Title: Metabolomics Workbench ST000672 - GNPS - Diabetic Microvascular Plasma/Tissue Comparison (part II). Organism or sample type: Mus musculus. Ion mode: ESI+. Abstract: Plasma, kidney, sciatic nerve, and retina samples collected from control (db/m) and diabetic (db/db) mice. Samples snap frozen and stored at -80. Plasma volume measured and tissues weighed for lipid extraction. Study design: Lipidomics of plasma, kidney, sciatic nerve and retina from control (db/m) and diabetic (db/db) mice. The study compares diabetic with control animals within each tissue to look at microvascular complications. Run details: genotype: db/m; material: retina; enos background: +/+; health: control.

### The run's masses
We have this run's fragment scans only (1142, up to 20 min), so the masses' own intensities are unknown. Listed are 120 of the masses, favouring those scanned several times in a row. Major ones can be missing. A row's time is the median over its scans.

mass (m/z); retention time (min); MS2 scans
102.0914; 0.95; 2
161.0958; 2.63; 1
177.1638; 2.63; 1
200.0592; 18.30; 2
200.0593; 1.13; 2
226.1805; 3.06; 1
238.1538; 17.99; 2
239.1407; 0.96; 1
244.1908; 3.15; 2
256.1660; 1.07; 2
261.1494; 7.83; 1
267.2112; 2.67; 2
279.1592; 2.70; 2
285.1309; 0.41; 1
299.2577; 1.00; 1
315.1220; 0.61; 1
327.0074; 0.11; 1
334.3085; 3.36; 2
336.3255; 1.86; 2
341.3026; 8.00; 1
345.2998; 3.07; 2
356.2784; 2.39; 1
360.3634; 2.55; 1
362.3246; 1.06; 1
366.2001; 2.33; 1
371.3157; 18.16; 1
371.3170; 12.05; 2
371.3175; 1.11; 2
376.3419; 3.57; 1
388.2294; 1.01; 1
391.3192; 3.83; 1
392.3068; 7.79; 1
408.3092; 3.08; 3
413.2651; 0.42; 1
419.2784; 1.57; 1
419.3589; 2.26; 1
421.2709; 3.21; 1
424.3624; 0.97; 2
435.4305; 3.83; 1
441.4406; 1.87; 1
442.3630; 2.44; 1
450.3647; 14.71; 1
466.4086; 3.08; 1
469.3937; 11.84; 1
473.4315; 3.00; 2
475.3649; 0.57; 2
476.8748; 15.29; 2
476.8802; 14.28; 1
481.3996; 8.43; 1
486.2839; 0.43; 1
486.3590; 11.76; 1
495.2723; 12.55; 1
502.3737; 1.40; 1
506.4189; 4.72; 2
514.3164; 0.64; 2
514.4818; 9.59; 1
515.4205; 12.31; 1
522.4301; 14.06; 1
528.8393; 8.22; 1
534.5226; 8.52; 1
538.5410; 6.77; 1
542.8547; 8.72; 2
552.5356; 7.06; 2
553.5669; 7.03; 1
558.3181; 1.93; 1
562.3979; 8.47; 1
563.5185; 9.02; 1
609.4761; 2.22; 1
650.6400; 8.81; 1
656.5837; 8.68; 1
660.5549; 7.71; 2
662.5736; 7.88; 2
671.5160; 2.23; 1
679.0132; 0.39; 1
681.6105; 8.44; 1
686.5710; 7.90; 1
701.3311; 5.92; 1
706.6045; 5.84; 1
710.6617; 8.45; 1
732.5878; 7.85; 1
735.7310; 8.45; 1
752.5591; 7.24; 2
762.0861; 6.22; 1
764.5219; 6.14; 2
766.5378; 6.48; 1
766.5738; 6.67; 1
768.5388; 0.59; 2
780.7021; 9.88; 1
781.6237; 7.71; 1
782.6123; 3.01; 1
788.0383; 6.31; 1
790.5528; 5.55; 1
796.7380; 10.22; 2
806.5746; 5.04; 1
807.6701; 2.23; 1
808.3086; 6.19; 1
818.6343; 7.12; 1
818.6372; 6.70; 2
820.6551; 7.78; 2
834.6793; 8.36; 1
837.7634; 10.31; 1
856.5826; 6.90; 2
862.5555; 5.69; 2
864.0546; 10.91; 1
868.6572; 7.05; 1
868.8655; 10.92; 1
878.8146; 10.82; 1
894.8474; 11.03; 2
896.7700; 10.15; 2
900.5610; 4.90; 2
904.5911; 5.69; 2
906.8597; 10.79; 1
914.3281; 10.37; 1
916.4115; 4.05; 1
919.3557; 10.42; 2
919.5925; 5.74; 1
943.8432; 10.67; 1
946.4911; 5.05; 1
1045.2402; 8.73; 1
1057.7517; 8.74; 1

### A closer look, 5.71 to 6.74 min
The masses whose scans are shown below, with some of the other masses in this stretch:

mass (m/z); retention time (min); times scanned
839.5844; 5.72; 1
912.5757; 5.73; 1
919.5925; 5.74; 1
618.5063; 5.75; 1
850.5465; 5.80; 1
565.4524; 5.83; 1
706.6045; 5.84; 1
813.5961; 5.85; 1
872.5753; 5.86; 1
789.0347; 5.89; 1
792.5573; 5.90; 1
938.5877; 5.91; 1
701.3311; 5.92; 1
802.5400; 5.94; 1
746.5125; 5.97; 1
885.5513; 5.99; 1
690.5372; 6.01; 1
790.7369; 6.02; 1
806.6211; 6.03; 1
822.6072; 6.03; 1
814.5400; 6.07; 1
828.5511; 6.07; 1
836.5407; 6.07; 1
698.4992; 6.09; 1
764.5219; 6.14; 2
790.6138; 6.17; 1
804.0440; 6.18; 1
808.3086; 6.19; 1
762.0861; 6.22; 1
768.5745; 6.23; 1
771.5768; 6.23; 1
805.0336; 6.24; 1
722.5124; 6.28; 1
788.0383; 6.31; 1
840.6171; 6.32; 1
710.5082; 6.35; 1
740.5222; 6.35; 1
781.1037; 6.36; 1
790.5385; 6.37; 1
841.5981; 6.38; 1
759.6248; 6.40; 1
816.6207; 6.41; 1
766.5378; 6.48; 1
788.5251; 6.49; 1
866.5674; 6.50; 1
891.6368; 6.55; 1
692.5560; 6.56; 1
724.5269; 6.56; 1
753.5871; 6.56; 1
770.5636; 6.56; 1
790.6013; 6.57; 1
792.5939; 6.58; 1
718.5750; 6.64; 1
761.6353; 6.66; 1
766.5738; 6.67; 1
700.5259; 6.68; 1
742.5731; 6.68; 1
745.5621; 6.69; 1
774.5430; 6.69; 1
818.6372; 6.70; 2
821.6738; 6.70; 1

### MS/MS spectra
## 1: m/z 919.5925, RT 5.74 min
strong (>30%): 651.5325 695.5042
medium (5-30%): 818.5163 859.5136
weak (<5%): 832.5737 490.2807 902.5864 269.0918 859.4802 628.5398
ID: Ion formula probably C54H84N2O8P+. Another ion of the same compound would help confirm this.

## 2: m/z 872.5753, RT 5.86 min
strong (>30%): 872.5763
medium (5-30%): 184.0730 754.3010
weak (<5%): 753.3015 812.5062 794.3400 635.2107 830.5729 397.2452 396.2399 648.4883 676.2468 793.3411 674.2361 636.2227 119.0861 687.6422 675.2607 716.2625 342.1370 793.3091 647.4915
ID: Likely the lipid PC 42:9;O (C50H82NO9P, [M+H]+). This scan alone may not settle the call.
Peak assignments: 119.0861: C9H11+ | 184.0730: C5H15NO4P+ | 396.2399: C21H34NO6+ | 687.6422: C49H83O+ (loss of CNO8P) | 830.5729: C48H81NO8P+ (loss of C2H2O) | 872.5763: precursor

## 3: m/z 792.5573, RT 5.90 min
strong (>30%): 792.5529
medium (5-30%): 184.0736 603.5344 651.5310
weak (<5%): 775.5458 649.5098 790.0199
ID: Ion formula probably C45H79NO8P+. This scan alone may not settle the call.
Peak assignments: 184.0736: C5H15NO4P+ | 603.5344: C39H71O4+ (loss of C6H8NO4P) | 792.5529: precursor

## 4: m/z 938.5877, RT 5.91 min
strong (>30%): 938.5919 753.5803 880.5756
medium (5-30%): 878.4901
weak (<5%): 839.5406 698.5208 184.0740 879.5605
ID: The ion is C54H85NO10P+.

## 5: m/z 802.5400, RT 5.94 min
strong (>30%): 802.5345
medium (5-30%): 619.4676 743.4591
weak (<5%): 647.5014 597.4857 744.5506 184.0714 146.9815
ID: Likely the lipid PC 36:5 (C44H78NO8P, [M+Na]+).
Peak assignments: 743.4591: C41H69NaO8P+ (loss of C3H9N) | 802.5345: precursor

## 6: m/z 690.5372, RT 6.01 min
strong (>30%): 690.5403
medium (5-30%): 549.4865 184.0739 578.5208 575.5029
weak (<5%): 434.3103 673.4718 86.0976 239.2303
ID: Likely the lipid PC O-30:1 (C38H76NO7P, [M+H]+).
Peak assignments: 184.0739: C5H15NO4P+ | 549.4865: C35H65O4+ | 575.5029: C37H67O4+ | 690.5403: precursor

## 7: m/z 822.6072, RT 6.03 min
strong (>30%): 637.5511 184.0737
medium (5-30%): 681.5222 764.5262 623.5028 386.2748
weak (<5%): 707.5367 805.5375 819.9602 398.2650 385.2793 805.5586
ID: Ion formula probably C47H85NO8P+.
Peak assignments: 184.0737: C5H15NO4P+ | 681.5222: C40H74O6P+ (loss of C7H11NO2) | 707.5367: C42H76O6P+ (loss of C5H9NO2) | 764.5262: C43H75NO8P+ (loss of C4H10)

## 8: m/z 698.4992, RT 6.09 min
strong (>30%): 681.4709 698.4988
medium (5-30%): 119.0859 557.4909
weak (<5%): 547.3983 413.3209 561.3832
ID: Ion formula probably C42H68NO7+.
Peak assignments: 119.0859: C9H11+ | 547.3983: C33H55O6+ (loss of C9H13NO) | 557.4909: C37H65O3+ (loss of C5H3NO4) | 681.4709: C42H65O7+ (loss of NH3) | 698.4988: precursor
Ranked candidates for C42H64O7 [M+NH4]+: CCCCCCCCCCCCCCCCCC(=O)OCC(O)C1OC(c2ccc(C)c(C)c2)OC2COC(c3ccc(C)c(C)c3)OC21: 0.14 | not listed: 0.86

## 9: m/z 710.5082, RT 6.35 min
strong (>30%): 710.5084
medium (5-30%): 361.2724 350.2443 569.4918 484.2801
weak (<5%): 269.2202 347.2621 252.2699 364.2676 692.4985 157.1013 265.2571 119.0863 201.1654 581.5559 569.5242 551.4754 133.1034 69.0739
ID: Ion formula probably C40H73NO7P+.
Peak assignments: 119.0863: C9H11+ | 157.1013: C12H13+ | 252.2699: C17H34N+ | 350.2443: C17H37NO4P+ | 361.2724: C23H37O3+ | 484.2801: C25H43NO6P+ | 569.4918: C38H65O3+ (loss of C2H8NO4P) | 692.4985: C40H71NO6P+ (loss of H2O) | 710.5084: precursor

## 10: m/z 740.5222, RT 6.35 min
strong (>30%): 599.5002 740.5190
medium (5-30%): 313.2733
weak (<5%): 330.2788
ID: [M+H]+ of PE 36:4, C41H74NO8P (rule-based lipid annotation).
Peak assignments: 313.2733: C19H37O3+ | 599.5002: C39H67O4+ (loss of C2H8NO4P) | 740.5190: precursor

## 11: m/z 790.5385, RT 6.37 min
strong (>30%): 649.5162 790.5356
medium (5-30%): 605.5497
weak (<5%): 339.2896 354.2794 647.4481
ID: Lipid: PE 40:7 (C45H76NO8P, [M+H]+).
Peak assignments: 605.5497: C39H73O4+ (loss of C6H4NO4P) | 790.5356: precursor

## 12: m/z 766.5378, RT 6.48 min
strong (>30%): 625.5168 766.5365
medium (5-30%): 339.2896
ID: Fragments are those of a phosphatidylethanolamine. Mass fits PE 38:5, C43H76NO8P, as [M+H]+.
Peak assignments: 339.2896: C21H39O3+ | 766.5365: precursor

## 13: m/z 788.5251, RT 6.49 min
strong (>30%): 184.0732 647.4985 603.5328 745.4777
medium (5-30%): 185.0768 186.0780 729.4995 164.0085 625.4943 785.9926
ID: Appears at about the same time as scan 12, and together they fit one molecule, C43H76NO8P, as [M+H]+ there and [M+Na]+ here. The ion is then C43H76NNaO8P+.
Peak assignments: 164.0085: C2H8NNaO4P+ | 745.4777: C41H71NaO8P+ (loss of C2H5N)

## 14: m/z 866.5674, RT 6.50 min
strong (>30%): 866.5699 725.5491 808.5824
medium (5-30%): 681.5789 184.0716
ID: The ion is C51H81NO8P+.

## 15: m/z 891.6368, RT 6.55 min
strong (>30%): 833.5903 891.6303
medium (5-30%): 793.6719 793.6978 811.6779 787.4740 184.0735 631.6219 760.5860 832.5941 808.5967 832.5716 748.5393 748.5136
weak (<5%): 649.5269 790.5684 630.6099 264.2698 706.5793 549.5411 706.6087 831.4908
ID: Ion formula probably C48H92NO11S+. The selected precursor is its M+1 isotope peak.

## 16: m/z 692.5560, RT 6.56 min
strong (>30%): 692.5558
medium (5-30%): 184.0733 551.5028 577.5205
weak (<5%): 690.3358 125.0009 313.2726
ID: Lipid: PC O-30:0 (C38H78NO7P, [M+H]+). Sum composition; the individual chains are not resolved.
Peak assignments: 184.0733: C5H15NO4P+ | 551.5028: C35H67O4+ | 577.5205: C37H69O4+ | 692.5558: precursor

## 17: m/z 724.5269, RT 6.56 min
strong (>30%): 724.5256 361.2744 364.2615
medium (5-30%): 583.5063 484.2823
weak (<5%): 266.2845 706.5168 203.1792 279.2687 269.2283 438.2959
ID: Tentatively the lipid PE O-36:5 (C41H74NO7P, [M+H]+).
Peak assignments: 203.1792: C15H23+ | 266.2845: C18H36N+ | 279.2687: C19H35O+ | 361.2744: C23H37O3+ | 484.2823: C25H43NO6P+ | 583.5063: C39H67O3+ (loss of C2H8NO4P) | 706.5168: C41H73NO6P+ (loss of H2O) | 724.5256: precursor

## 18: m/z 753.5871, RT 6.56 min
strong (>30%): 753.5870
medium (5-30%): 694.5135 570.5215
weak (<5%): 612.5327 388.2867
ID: [M+Na]+ of SM 36:1;O2, C41H83N2O6P.
Peak assignments: 694.5135: C38H74NNaO6P+ (loss of C3H9N) | 753.5870: precursor

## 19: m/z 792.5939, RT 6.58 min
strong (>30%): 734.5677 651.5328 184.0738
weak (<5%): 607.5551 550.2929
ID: Ion formula probably C46H83NO7P+. Likely class: Glycerophospholipids.
Peak assignments: 184.0738: C5H15NO4P+

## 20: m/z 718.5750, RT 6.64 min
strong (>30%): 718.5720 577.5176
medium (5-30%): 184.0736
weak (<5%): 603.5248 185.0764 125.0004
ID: ether phosphatidylcholine; PC O-32:1; C40H80NO7P; [M+H]+. Only the total of carbons and double bonds is known.
Peak assignments: 184.0736: C5H15NO4P+ | 577.5176: C37H69O4+ | 718.5720: precursor

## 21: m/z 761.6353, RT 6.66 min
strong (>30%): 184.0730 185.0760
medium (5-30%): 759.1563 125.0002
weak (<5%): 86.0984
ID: Tentatively the lipid SM 37:2;O2 (C42H83N2O6P, [M+NH4]+). The selected precursor is its M+1 isotope peak.

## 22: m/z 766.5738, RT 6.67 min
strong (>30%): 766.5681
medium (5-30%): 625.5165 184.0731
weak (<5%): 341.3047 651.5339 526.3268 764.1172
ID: Level 3: PC O-36:5 | C44H80NO7P | [M+H]+.
Peak assignments: 184.0731: C5H15NO4P+ | 341.3047: C21H41O3+ | 766.5681: precursor

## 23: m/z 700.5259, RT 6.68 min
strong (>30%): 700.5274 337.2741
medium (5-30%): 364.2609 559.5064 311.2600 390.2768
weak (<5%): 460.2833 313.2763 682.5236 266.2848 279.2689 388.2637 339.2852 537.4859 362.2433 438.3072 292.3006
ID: Tentatively the lipid PE O-34:3 (C39H74NO7P, [M+H]+).
Peak assignments: 266.2848: C18H36N+ | 311.2600: C19H35O3+ | 337.2741: C21H37O3+ | 364.2609: C18H39NO4P+ | 390.2768: C20H41NO4P+ | 460.2833: C23H43NO6P+ | 559.5064: C37H67O3+ (loss of C2H8NO4P) | 700.5274: precursor

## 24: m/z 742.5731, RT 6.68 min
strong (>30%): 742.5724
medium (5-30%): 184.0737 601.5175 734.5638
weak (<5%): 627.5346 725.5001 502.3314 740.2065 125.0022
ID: ether phosphatidylcholine; PC O-34:3; C42H80NO7P; [M+H]+.
Peak assignments: 184.0737: C5H15NO4P+ | 601.5175: C39H69O4+ | 627.5346: C41H71O4+ | 742.5724: precursor

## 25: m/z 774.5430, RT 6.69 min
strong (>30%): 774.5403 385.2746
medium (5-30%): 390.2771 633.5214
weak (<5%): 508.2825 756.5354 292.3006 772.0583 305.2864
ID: C45H77NO7P+; most likely C45H76NO7P as [M+H]+. No structure assigned. Likely class: Glycerophospholipids.
Peak assignments: 385.2746: C25H37O3+ | 508.2825: C27H43NO6P+ | 756.5354: C45H75NO6P+ (loss of H2O) | 774.5403: precursor

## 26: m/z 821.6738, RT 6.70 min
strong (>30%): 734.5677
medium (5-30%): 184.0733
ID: The ion is C45H94N2O8P+.
Peak assignments: 184.0733: C5H15NO4P+ | 734.5677: C40H81NO8P+ (loss of C5H13N)

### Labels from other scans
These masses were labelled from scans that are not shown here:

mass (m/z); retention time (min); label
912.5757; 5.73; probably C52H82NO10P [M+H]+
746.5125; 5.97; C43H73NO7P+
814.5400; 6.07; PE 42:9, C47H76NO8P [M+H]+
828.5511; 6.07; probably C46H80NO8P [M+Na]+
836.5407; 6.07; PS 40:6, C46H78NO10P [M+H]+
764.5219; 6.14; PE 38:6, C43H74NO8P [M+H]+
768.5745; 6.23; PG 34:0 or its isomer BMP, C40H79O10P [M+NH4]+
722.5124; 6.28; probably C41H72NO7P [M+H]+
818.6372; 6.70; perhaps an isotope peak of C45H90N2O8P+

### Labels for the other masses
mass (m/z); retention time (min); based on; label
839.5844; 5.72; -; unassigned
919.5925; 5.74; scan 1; tentatively C54H84N2O8P+
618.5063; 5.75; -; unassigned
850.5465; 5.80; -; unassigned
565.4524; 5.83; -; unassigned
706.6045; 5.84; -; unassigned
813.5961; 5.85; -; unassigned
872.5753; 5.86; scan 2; likely PC 42:9;O, C50H82NO9P [M+H]+
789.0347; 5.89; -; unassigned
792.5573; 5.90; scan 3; tentatively C45H79NO8P+
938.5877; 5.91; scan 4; probably C54H85NO10P+
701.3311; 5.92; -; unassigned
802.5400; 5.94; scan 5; likely PC 36:5, C44H78NO8P [M+Na]+
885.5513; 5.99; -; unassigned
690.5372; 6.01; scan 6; likely PC O-30:1, C38H76NO7P [M+H]+
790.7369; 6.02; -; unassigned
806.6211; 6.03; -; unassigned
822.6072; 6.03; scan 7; tentatively C47H85NO8P+
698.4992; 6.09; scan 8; tentatively C42H68NO7+
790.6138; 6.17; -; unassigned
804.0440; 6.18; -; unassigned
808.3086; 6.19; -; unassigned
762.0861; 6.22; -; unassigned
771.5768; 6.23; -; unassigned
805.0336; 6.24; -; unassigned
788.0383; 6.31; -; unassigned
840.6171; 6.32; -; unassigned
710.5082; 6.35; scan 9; tentatively C40H73NO7P+
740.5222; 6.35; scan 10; PE 36:4, C41H74NO8P [M+H]+
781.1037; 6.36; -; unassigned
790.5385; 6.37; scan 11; PE 40:7, C45H76NO8P [M+H]+
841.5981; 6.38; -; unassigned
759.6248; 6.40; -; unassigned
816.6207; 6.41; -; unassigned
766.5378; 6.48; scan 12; PE 38:5, C43H76NO8P [M+H]+
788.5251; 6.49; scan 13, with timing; probably [M+Na]+ of the molecule that gives 766.5378 (PE 38:5)
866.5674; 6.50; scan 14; probably C51H81NO8P+
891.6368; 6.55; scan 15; perhaps an isotope peak of C48H92NO11S+
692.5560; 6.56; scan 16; PC O-30:0, C38H78NO7P [M+H]+
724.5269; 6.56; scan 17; tentatively PE O-36:5, C41H74NO7P [M+H]+
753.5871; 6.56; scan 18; SM 36:1;O2, C41H83N2O6P [M+Na]+
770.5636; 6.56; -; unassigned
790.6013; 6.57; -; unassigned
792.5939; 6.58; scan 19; tentatively C46H83NO7P+
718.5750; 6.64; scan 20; PC O-32:1, C40H80NO7P [M+H]+
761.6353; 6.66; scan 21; perhaps an isotope peak of C42H87N3O6P+
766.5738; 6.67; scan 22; PC O-36:5, C44H80NO7P [M+H]+
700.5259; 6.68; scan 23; tentatively PE O-34:3, C39H74NO7P [M+H]+
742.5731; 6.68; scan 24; PC O-34:3, C42H80NO7P [M+H]+
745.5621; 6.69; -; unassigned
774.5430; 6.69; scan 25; probably C45H76NO7P [M+H]+
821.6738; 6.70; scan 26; C45H94N2O8P+

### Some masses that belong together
- At 6.48 min, 2 masses probably come from one molecule, PE 38:5 (C43H76NO8P): 766.5378 [M+H]+ and 788.5251 [M+Na]+.